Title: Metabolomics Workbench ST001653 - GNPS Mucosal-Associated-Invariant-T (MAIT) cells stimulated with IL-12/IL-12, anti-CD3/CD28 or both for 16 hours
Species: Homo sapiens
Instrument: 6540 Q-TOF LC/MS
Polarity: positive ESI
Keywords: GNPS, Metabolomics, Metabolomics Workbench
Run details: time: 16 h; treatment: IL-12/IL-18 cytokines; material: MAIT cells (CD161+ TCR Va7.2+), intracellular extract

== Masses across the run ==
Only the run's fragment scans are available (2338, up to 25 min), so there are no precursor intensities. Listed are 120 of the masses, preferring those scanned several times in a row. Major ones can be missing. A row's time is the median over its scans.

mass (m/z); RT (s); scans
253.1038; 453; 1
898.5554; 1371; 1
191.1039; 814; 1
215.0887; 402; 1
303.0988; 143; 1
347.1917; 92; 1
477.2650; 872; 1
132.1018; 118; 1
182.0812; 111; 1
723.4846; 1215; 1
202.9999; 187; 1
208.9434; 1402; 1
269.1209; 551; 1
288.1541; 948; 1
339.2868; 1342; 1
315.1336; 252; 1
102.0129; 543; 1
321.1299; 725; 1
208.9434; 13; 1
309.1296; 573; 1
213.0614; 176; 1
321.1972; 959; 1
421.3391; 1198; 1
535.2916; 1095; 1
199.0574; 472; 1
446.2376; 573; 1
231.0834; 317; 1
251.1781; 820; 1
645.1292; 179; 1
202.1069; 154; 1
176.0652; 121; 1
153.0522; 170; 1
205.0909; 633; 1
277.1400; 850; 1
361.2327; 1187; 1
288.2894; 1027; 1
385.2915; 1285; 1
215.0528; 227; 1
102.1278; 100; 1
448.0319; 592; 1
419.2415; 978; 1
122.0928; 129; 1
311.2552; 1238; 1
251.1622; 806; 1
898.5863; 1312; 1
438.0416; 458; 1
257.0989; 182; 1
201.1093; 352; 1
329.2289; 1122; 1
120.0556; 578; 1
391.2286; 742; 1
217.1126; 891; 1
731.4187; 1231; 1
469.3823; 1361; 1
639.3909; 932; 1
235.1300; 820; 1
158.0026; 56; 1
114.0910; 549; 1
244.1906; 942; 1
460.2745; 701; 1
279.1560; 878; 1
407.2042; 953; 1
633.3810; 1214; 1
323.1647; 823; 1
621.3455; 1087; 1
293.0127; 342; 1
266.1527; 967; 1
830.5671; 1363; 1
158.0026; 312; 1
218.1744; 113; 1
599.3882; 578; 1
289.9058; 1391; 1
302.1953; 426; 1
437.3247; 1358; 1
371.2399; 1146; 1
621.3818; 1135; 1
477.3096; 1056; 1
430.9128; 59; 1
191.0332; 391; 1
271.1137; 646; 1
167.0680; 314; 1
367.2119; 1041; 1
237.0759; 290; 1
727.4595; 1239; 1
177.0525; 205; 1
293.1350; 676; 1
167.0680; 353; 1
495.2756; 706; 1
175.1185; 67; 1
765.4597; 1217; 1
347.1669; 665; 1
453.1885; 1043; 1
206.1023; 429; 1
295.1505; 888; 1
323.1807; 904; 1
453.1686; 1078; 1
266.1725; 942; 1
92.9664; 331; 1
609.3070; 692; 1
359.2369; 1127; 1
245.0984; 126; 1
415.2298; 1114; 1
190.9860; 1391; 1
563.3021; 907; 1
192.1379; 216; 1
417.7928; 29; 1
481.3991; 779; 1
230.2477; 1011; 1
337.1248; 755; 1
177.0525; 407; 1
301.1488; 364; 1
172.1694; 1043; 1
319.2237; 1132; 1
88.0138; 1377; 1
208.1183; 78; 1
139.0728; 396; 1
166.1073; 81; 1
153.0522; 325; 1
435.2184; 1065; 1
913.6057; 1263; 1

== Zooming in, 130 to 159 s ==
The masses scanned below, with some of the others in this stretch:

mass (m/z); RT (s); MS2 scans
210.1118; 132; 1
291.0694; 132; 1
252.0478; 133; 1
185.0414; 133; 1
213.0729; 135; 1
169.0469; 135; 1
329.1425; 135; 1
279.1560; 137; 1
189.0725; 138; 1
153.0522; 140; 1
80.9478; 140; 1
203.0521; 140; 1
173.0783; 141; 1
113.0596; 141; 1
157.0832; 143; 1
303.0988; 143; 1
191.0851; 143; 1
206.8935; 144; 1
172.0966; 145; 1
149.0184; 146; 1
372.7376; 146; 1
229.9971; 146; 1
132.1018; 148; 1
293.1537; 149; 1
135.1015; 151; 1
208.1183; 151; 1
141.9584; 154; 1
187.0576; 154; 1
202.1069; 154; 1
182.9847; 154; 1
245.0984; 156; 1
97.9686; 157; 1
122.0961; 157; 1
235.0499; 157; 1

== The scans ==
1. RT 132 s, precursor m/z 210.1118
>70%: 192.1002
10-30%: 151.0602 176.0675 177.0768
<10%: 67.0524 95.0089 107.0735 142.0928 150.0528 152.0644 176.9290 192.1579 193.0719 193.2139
Composition C11H16NO3+; not identified further. A better scan would help confirm this.

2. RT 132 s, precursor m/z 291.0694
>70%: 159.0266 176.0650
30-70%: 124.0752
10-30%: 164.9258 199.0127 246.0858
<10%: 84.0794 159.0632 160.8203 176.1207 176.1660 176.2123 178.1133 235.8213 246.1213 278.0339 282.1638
[M+Na]+ of C10H12N4O5, probably Inosine, O=c1nc[nH]c2c1ncn2C1OC(CO)C(O)C1O. Likely class: Purine nucleosides.
Peak assignments: 124.0752 = C7H10NO+
Candidates for C10H12N4O5 [M+Na]+, with the chance of each: Inosine, O=c1nc[nH]c2c1ncn2C1OC(CO)C(O)C1O, p=0.77; Allopurinol riboside, OCC1OC(n2ncc3c(O)ncnc32)C(O)C1O, p=0.03; none of these, p=0.20

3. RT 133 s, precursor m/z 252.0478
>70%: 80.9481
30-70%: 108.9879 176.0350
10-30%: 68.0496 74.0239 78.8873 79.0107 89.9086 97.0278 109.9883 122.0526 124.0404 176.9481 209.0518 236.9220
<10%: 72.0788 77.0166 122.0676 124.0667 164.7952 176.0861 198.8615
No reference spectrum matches. Formula: undetermined.

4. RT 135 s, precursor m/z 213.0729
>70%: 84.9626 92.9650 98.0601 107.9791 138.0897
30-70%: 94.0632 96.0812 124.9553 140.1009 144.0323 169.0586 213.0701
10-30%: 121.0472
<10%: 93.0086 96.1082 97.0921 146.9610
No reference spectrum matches. Formula: undetermined.

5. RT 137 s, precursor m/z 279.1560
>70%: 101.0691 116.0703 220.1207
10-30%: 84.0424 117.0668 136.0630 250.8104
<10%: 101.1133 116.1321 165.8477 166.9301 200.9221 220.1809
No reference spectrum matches. Formula: undetermined.

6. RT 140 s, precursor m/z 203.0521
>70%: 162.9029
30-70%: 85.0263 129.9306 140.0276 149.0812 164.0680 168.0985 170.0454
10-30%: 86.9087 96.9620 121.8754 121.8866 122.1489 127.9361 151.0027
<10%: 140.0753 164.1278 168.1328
Tentative composition C6H12NaO6+. A better scan would help confirm this. Some main peaks are unassigned, so the spectrum may be mixed.

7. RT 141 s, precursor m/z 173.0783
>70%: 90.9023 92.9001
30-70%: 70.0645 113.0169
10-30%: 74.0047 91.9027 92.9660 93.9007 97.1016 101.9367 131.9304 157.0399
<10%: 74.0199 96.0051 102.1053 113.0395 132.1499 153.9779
Reads as inorganic or metal-containing ion. A better scan would help confirm this.

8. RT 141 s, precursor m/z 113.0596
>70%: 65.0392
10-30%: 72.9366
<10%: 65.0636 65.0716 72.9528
Ion C6H9O2+, likely [M+H]+ of C6H8O2; structure open.
Peak assignments: 65.0392 = C5H5+ (CH4O2 lost)

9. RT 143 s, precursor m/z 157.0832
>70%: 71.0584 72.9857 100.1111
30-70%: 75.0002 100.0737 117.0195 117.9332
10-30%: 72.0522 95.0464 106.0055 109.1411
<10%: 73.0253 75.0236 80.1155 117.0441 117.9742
Reads as inorganic or metal-containing ion. A better scan would help confirm this.

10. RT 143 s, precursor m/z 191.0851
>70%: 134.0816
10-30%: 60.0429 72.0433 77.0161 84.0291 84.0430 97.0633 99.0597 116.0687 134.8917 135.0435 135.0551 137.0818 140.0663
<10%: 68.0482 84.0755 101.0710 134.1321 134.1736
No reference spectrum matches. Formula: undetermined.

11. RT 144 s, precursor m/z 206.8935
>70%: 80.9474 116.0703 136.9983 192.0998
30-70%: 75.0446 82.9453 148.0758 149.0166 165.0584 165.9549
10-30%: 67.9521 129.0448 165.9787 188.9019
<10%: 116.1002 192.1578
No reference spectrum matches. Formula: undetermined.

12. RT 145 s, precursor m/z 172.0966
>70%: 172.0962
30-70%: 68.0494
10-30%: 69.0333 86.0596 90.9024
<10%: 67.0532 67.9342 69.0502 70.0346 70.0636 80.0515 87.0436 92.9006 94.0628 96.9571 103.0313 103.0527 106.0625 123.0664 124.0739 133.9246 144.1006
Ion C8H14NO3+, likely [M+H]+ of C8H13NO3; structure open.
Peak assignments: 67.0532 = C5H7+; 68.0494 = C4H6N+; 69.0333 = C4H5O+; 86.0596 = C4H8NO+ (C4H6O2 lost); 87.0436 = C4H7O2+ (C4H7NO lost); 172.0962 = C8H14NO3+ precursor
Candidates, with the chance of each: 1,7.alpha.-Diepialexine, OCC1C(O)C(O)C2C(O)CCN12 as [M+H-H2O]+, p=0.07; Amphorogynine D, O=C(O)C1CCN2CC(O)CC12 as [M+H]+, p=0.05; none of these, p=0.88

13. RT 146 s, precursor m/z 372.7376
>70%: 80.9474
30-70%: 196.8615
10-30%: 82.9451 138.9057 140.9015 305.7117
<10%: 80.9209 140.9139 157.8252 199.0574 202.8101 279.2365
Reads as inorganic or metal-containing ion.

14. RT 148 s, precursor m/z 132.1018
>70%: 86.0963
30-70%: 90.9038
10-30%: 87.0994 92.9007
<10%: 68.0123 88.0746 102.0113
Ion C6H14NO2+, likely [M+H]+ of C6H13NO2; structure open. A better scan would help confirm this.
Peak assignments: 86.0963 = C5H12N+ (CH2O2 lost); 88.0746 = C4H10NO+ (C2H4O lost)
Candidates for C6H13NO2 [M+H]+, with the chance of each: tert-leucine, CC(C)(C)C(N)C(=O)O, p=0.14; Isoleucine, CCC(C)C(N)C(=O)O, p=0.05; Leucine, CC(C)CC(N)C(=O)O, p=0.04; none of these, p=0.77

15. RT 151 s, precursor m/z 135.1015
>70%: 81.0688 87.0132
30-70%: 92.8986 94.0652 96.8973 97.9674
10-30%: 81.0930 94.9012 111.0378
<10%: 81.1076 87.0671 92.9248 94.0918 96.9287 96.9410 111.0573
Ion C6H15O3+, likely [M+H]+ of C6H14O3; structure open. Some main peaks are unassigned, so the spectrum may be mixed.

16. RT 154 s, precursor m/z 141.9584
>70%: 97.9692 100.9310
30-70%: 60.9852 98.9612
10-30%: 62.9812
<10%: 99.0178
Reads as inorganic or metal-containing ion.

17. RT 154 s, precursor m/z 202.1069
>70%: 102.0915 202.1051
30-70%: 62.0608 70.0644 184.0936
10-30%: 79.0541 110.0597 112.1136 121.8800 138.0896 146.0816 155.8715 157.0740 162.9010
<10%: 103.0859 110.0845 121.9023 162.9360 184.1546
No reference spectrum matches. Formula: undetermined. Neutral losses: C5H8O4 to 70.0644.

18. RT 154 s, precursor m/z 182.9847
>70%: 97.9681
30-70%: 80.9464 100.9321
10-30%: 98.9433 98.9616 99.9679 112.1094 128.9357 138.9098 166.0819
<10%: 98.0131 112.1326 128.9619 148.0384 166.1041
Reads as inorganic or metal-containing ion.

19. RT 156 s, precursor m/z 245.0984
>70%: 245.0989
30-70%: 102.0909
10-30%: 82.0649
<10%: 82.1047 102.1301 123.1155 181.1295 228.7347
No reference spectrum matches. Formula: undetermined.

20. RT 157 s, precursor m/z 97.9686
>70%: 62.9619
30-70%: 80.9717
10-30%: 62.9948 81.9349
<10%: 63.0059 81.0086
Reads as inorganic or metal-containing ion. A better scan would help confirm this.

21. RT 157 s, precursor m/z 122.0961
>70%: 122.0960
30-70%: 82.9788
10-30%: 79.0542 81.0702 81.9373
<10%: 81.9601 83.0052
Tentative composition C8H12N+.

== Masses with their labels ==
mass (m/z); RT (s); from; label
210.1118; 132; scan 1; probably C11H16NO3+
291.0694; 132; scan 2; likely Inosine, C10H12N4O5 [M+Na]+
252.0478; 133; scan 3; no label
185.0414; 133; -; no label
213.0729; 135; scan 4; no label
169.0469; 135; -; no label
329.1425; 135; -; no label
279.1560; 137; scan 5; no label
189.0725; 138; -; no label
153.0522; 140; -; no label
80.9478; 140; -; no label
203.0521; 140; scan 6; tentatively C6H12NaO6+ (the spectrum may be mixed)
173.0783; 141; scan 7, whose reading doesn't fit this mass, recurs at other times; no label (perhaps background, or a peak's tail)
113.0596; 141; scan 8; probably C6H8O2 [M+H]+
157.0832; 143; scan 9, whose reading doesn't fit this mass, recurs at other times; no label (perhaps background, or a peak's tail)
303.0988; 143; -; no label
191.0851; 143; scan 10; no label
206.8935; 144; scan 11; no label
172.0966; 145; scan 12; probably C8H13NO3 [M+H]+
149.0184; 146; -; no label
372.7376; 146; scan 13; probably an inorganic or metal-containing ion
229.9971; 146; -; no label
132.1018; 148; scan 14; probably C6H13NO2 [M+H]+
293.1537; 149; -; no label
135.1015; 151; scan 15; probably C6H14O3 [M+H]+ (the spectrum may be mixed)
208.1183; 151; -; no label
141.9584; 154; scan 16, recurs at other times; probably an inorganic or metal-containing ion (perhaps background, or a peak's tail)
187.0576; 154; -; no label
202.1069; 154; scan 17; no label
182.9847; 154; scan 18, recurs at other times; probably an inorganic or metal-containing ion (perhaps background, or a peak's tail)
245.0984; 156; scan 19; no label
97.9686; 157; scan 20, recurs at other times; probably an inorganic or metal-containing ion (perhaps background, or a peak's tail)
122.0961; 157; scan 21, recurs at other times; tentatively C8H12N+ (perhaps background, or a peak's tail)
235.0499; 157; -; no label